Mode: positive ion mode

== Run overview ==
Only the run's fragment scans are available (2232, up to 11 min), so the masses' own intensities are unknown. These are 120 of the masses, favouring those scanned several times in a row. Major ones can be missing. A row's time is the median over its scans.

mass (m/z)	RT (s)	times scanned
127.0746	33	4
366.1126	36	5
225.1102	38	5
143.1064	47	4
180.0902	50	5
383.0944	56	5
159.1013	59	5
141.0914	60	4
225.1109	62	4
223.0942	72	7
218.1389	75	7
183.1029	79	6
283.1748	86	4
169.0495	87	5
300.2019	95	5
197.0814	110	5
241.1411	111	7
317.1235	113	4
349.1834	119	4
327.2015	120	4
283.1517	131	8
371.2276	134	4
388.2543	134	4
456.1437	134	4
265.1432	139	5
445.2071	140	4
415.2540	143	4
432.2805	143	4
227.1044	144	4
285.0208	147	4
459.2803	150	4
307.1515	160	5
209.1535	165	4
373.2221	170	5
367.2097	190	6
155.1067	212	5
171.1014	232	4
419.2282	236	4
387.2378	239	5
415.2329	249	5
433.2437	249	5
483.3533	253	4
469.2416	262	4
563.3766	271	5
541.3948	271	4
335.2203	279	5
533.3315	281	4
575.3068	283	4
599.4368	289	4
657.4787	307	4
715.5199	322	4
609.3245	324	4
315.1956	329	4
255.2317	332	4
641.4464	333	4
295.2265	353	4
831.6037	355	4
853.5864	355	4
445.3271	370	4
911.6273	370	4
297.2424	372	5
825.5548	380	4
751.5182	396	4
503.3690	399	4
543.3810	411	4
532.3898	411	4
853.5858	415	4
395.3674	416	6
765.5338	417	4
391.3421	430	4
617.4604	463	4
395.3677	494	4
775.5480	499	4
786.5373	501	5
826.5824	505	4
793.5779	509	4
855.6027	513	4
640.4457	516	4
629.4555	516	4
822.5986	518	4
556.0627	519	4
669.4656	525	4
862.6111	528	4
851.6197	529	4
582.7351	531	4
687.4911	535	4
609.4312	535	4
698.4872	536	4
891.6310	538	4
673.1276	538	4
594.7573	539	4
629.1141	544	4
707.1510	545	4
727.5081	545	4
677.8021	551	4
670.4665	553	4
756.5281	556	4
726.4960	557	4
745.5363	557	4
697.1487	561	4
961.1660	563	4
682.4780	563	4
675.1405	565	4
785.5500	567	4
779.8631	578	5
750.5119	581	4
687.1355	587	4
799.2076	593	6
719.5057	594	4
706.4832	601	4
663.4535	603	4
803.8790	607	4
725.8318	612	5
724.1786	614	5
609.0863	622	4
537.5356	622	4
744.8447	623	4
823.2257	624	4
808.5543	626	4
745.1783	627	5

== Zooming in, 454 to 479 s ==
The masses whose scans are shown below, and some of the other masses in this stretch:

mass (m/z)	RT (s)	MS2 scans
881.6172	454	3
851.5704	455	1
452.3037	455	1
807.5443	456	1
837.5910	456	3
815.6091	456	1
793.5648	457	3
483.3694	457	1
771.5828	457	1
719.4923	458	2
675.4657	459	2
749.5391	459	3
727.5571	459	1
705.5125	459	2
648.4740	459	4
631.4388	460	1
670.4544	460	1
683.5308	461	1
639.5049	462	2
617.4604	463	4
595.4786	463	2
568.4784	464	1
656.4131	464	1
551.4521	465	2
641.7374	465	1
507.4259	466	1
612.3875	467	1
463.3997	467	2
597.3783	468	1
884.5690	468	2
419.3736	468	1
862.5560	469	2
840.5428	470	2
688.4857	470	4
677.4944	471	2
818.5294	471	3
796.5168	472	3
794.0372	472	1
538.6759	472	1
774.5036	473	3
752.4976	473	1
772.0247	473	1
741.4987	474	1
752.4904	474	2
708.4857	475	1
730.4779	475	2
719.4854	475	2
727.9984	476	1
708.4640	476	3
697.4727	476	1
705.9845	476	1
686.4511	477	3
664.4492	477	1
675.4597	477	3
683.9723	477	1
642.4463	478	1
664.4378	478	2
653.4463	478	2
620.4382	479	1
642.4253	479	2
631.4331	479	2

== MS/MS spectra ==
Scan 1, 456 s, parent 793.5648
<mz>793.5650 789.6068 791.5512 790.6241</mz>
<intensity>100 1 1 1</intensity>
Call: Best ion formula, uncertain: C40H82NaO13+. Another ion of the same compound would help confirm this.

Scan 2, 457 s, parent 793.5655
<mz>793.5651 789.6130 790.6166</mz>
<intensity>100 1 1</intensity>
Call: Best ion formula, uncertain: C40H82NaO13+. Another ion of the same compound would help confirm this.

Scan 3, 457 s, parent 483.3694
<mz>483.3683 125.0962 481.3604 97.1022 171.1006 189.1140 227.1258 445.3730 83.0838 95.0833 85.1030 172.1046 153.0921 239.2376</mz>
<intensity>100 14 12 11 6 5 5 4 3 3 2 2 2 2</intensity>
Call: Best ion formula, uncertain: C28H51O6+. A better scan would help confirm this.

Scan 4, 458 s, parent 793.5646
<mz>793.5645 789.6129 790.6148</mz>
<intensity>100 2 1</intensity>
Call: Best ion formula, uncertain: C40H82NaO13+. Another ion of the same compound would help confirm this.

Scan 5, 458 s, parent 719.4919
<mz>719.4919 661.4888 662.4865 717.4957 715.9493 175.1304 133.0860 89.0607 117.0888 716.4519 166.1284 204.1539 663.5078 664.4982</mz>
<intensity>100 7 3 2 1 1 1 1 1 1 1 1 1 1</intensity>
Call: Best ion formula, uncertain: C36H72NaO12+. Another ion of the same compound would help confirm this.

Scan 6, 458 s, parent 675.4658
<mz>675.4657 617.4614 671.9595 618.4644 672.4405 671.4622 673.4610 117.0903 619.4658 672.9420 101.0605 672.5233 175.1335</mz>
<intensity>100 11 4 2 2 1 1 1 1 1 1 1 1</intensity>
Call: Best ion formula, uncertain: C34H68NaO11+. Another ion of the same compound would help confirm this. Confidence 0.59.
Peak formulas, by exact mass:
  175.1335 C9H19O3+
  117.0903 C6H13O2+
  101.0605 C5H9O2+

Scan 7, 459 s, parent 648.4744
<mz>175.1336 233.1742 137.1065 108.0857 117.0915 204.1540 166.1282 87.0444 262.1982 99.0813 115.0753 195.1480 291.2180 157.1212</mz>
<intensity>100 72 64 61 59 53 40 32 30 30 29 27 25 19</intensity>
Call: Small ions: 117.0915 C6H13O2+, 115.0753 C6H11O2+, 87.0444 C4H7O2+.

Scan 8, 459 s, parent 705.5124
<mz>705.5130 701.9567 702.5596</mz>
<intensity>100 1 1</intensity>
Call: Best ion formula, uncertain: C36H74NaO11+. Another ion of the same compound would help confirm this.

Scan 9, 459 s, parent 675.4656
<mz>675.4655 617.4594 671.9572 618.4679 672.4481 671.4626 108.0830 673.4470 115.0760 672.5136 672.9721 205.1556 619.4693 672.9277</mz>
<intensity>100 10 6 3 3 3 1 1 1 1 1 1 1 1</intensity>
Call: Best ion formula, uncertain: C34H68NaO11+. Another ion of the same compound would help confirm this.

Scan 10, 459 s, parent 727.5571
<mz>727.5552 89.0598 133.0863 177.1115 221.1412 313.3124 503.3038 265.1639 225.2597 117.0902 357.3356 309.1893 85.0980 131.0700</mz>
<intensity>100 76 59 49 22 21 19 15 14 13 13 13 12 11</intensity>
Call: Ion C38H79O12+, likely [M+H]+ of C38H78O12; structure open. Confidence 0.79.
Peak formulas, by exact mass:
  727.5552 C38H79O12+ precursor
  357.3356 C22H45O3+
  265.1639 C12H25O6+
  177.1115 C8H17O4+
  133.0863 C6H13O3+
  131.0700 C6H11O3+
  117.0902 C6H13O2+
  89.0598 C4H9O2+
Structure candidates for C38H78O12 [M+H]+, most likely first:
  CCCCCCCCCCCCCCCCOCCOCCOCCOCCOCCOCCOCCOCCOCCOCCOCCO, p=0.38
  other, p=0.62

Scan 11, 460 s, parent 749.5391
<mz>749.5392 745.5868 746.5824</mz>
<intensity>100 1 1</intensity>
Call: Comes out with scan 10, and together they fit one molecule, C38H78O12, as [M+H]+ there and [M+Na]+ here. So this ion is probably C38H78NaO12+.

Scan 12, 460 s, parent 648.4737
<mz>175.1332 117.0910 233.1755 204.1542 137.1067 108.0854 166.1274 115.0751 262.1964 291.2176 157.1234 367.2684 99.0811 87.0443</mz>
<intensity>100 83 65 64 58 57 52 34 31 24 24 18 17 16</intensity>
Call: Small ions: 117.0910 C6H13O2+, 115.0751 C6H11O2+, 87.0443 C4H7O2+.

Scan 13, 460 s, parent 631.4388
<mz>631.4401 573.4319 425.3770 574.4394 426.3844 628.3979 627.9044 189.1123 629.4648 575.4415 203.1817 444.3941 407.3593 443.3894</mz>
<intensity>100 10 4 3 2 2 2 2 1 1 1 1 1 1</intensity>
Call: [M+Na]+ of C32H64O10; a weak lead is CCCCCCCCCCCCCCCCOCCOCCOCCOCCOCCOCCOCCOCC(=O)O or something close to it. A better scan would help confirm this. Confidence 0.65.
Peak formulas, by exact mass:
  631.4401 C32H64NaO10+ precursor
  573.4319 C30H62NaO8+
  443.3894 C30H51O2+
  426.3844 C30H50O+•
  425.3770 C30H49O+
  189.1123 C9H17O4+

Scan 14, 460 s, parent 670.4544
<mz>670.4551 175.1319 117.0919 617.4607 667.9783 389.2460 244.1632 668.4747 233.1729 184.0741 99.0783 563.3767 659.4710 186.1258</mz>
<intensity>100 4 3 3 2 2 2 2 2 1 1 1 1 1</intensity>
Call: No confident match or formula.

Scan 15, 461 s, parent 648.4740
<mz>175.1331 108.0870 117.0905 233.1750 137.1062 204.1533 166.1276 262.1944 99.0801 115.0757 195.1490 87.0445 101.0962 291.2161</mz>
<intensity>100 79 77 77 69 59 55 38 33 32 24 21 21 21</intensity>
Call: Small ions: 115.0757 C6H11O2+, 101.0962 C6H13O+, 99.0801 C6H11O+, 87.0445 C4H7O2+.

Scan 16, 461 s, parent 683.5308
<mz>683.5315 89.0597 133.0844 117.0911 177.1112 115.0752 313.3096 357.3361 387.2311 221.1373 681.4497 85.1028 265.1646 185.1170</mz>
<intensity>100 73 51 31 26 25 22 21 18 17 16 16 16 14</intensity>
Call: Best ion formula, uncertain: C36H75O11+.

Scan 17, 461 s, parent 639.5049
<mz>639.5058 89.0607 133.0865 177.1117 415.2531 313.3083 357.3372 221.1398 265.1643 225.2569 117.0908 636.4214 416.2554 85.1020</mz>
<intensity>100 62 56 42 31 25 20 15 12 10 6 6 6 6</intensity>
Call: Best ion formula, uncertain: C34H71O10+. A better scan would help confirm this. Confidence 0.78.
Peak formulas, by exact mass:
  415.2531 C18H39O10+
  357.3372 C22H45O3+
  265.1643 C12H25O6+
  225.2569 C16H33+
  117.0908 C6H13O2+
  85.1020 C6H13+
Structure candidates for C34H70O10 [M+H]+, most likely first:
  CCCCCCCCCCCCCCCCOCCOCCOCCOCCOCCOCCOCCOCCOCCO, p=0.15
  CC(C)(C)OCCCCCCCCCCCCCCOCCOCCOCCOCCOCCOCCOCCOCCO, p=0.04
  other, p=0.81

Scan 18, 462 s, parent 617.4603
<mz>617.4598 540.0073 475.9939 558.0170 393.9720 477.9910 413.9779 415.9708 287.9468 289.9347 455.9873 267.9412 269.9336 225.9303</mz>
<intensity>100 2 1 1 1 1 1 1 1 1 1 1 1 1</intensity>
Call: The ion is C32H66NaO9+. Another ion of the same compound would help confirm this.

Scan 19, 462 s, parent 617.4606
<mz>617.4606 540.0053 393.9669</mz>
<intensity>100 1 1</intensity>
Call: The ion is C32H66NaO9+. Another ion of the same compound would help confirm this.

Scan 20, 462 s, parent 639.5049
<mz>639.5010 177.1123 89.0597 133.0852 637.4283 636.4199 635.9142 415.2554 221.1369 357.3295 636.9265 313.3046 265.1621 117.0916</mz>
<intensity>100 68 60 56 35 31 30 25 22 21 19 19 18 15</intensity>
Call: Best ion formula, uncertain: C34H71O10+. A better scan would help confirm this.

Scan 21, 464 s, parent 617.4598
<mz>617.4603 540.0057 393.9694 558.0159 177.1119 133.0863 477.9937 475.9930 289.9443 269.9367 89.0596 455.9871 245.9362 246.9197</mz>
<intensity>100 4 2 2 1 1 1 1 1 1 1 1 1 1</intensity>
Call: The ion is C32H66NaO9+. Another ion of the same compound would help confirm this.

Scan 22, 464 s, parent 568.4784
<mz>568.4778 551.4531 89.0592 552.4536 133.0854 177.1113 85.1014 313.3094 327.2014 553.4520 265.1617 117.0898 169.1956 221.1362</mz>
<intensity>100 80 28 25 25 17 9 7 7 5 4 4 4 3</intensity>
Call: [M+NH4]+ of C30H62O8; a weak lead is CCCCCCCCCCCCCCCCOCCOCCOCCOCCOCCOCCOCCO or something close to it. Confidence 0.65. Likely class: Organooxygen compounds.
Peak formulas, by exact mass:
  568.4778 C30H66NO8+ precursor
  551.4531 C30H63O8+
  327.2014 C14H31O8+
  169.1956 C12H25+
  85.1014 C6H13+

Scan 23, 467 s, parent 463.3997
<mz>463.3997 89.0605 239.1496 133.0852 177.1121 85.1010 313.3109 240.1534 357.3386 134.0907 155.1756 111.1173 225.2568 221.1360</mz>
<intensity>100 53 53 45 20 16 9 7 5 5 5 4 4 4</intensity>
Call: [M+H]+ of C26H54O6; a weak lead is 2-[2-[2-[2-(2-hexadecoxyethoxy)ethoxy]ethoxy]ethoxy]ethanol, CCCCCCCCCCCCCCCCOCCOCCOCCOCCOCCO or something close to it. Confidence 0.52. Likely class: Organooxygen compounds.
Peak formulas, by exact mass:
  463.3997 C26H55O6+ precursor
  313.3109 C20H41O2+
  239.1496 C10H23O6+
  225.2568 C16H33+
  111.1173 C8H15+
  85.1010 C6H13+
Structure candidates for C26H54O6 [M+H]+, most likely first:
  2-[2-[2-[2-(2-hexadecoxyethoxy)ethoxy]ethoxy]ethoxy]ethanol, CCCCCCCCCCCCCCCCOCCOCCOCCOCCOCCO, p=0.42
  other, p=0.58

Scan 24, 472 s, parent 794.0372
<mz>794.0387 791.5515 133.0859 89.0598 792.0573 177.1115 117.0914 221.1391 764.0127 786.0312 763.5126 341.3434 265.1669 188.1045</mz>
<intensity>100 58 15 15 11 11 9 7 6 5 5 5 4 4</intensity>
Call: Small ions: 133.0859 C6H13O3+, 117.0914 C6H13O2+, 89.0598 C4H9O2+. Often a marker: 133.0859 (polyethylene glycol unit), 89.0598 (polyethylene glycol unit); isomers are possible.

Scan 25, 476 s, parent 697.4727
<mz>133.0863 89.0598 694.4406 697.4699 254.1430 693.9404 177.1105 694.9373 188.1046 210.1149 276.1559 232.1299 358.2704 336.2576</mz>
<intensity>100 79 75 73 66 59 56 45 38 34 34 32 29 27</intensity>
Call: Small ions: 133.0863 C6H13O3+, 89.0598 C4H9O2+. Often a marker: 133.0863 (polyethylene glycol unit), 89.0598 (polyethylene glycol unit); isomers are possible.

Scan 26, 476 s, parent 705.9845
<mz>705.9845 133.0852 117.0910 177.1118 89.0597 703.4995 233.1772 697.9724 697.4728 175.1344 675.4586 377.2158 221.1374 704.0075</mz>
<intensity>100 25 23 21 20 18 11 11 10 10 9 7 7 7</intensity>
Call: Small ions: 117.0910 C6H13O2+, 89.0597 C4H9O2+. Often a marker: 89.0597 (polyethylene glycol unit); isomers are possible.

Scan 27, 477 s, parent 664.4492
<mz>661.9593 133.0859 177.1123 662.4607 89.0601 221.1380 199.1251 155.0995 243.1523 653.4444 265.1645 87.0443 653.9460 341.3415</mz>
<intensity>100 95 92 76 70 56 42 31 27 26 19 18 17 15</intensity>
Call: Small ions: 133.0859 C6H13O3+, 89.0601 C4H9O2+, 87.0443 C4H7O2+. Often a marker: 133.0859 (polyethylene glycol unit), 89.0601 (polyethylene glycol unit); isomers are possible.

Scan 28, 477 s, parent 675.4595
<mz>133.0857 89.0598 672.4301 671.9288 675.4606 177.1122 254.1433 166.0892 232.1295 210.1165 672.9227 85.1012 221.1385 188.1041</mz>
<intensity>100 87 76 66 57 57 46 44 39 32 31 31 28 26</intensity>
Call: Small ions: 133.0857 C6H13O3+, 89.0598 C4H9O2+, 85.1012 C6H13+. Often a marker: 133.0857 (polyethylene glycol unit), 89.0598 (polyethylene glycol unit); isomers are possible.

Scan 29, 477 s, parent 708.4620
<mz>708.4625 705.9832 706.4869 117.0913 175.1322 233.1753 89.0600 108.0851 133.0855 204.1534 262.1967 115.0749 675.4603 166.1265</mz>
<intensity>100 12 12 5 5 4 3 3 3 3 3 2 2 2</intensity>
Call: Small ions: 133.0855 C6H13O3+, 117.0913 C6H13O2+, 115.0749 C6H11O2+, 89.0600 C4H9O2+. Often a marker: 133.0855 (polyethylene glycol unit), 89.0600 (polyethylene glycol unit); isomers are possible.

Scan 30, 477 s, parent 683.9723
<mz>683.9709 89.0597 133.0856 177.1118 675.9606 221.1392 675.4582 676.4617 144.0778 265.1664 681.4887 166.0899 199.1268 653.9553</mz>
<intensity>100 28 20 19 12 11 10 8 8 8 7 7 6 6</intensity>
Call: Small ions: 133.0856 C6H13O3+, 89.0597 C4H9O2+. Often a marker: 133.0856 (polyethylene glycol unit), 89.0597 (polyethylene glycol unit); isomers are possible.

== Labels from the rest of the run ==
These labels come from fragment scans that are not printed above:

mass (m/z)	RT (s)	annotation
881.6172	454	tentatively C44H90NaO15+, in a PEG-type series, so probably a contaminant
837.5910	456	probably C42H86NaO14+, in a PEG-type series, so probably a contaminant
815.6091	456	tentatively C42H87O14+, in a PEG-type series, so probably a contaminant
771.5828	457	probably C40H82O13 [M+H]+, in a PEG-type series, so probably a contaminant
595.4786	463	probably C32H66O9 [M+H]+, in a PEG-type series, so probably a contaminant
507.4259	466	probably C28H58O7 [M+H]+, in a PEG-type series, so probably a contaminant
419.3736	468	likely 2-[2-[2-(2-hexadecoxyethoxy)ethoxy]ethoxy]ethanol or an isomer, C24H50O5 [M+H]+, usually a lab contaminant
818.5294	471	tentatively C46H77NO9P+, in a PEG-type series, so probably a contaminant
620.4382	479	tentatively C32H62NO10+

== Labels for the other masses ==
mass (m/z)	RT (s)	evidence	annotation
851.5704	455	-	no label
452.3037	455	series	likely a PEG-type polymer or detergent, in a series with steps of C2H4O
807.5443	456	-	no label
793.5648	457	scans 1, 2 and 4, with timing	probably [M+Na]+ of the molecule that gives 771.5828 (C40H82O13), in a PEG-type series, so probably a contaminant
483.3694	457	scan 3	tentatively C28H51O6+
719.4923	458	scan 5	tentatively C36H72NaO12+
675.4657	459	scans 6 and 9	tentatively C34H68NaO11+
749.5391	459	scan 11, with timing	probably [M+Na]+ of the molecule that gives 727.5571 (C38H78O12), in a PEG-type series, so probably a contaminant
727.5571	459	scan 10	probably C38H78O12 [M+H]+, in a PEG-type series, so probably a contaminant
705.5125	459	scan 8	tentatively C36H74NaO11+, in a PEG-type series, so probably a contaminant
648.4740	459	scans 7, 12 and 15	no label
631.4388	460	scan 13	tentatively CCCCCCCCCCCCCCCCOCCOCCOCCOCCOCCOCCOCCOCC(=O)O or an isomer, C32H64O10 [M+Na]+, usually a lab contaminant
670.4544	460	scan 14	no label
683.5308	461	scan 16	tentatively C36H75O11+, in a PEG-type series, so probably a contaminant
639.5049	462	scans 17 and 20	tentatively C34H71O10+, in a PEG-type series, so probably a contaminant
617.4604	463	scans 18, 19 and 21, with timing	probably [M+Na]+ of the molecule that gives 595.4786 (C32H66O9), in a PEG-type series, so probably a contaminant
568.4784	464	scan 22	tentatively CCCCCCCCCCCCCCCCOCCOCCOCCOCCOCCOCCOCCO or an isomer, C30H62O8 [M+NH4]+, usually a lab contaminant
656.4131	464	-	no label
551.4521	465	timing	probably [M+H]+ of the molecule that gives 568.4784 (tentatively CCCCCCCCCCCCCCCCOCCOCCOCCOCCOCCOCCOCCO or an isomer), usually a lab contaminant
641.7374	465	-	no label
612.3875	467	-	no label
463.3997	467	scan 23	tentatively 2-[2-[2-[2-(2-hexadecoxyethoxy)ethoxy]ethoxy]ethoxy]ethanol or an isomer, C26H54O6 [M+H]+, usually a lab contaminant
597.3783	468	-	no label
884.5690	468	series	likely a PEG-type polymer or detergent, in a series with steps of C2H4O
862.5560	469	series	likely a PEG-type polymer or detergent, in a series with steps of C2H4O
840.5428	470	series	likely a PEG-type polymer or detergent, in a series with steps of C2H4O
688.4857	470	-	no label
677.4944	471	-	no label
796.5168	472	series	likely a PEG-type polymer or detergent, in a series with steps of C2H4O
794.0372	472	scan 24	no label
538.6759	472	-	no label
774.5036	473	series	likely a PEG-type polymer or detergent, in a series with steps of C2H4O
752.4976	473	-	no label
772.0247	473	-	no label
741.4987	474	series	likely a PEG-type polymer or detergent, in a series with steps of C2H4O
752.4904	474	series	likely a PEG-type polymer or detergent, in a series with steps of C2H4O
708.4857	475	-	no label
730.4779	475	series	likely a PEG-type polymer or detergent, in a series with steps of C2H4O
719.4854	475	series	likely a PEG-type polymer or detergent, in a series with steps of C2H4O
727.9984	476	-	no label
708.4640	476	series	likely a PEG-type polymer or detergent, in a series with steps of C2H4O
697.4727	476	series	likely a PEG-type polymer or detergent, in a series with steps of C2H4O
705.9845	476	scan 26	no label
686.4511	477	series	likely a PEG-type polymer or detergent, in a series with steps of C2H4O
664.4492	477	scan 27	no label
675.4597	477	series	likely a PEG-type polymer or detergent, in a series with steps of C2H4O
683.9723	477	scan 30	no label
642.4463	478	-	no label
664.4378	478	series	likely a PEG-type polymer or detergent, in a series with steps of C2H4O
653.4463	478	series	likely a PEG-type polymer or detergent, in a series with steps of C2H4O
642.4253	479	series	likely a PEG-type polymer or detergent, in a series with steps of C2H4O
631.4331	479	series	likely a PEG-type polymer or detergent, in a series with steps of C2H4O

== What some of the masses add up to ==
- At 457 s, 2 masses probably come from one molecule, C40H82O13, in a PEG-type series, so probably a contaminant: 771.5828 [M+H]+ and 793.5648 [M+Na]+.
- At 459 s, 2 masses probably come from one molecule, C38H78O12, in a PEG-type series, so probably a contaminant: 727.5571 [M+H]+ and 749.5391 [M+Na]+.
- At 463 s, 2 masses probably come from one molecule, C32H66O9, in a PEG-type series, so probably a contaminant: 595.4786 [M+H]+ and 617.4604 [M+Na]+.
- At 464 s, 2 masses probably come from one molecule, tentatively CCCCCCCCCCCCCCCCOCCOCCOCCOCCOCCOCCOCCO or an isomer (C30H62O8), usually a lab contaminant: 568.4784 [M+NH4]+ and 551.4521 [M+H]+.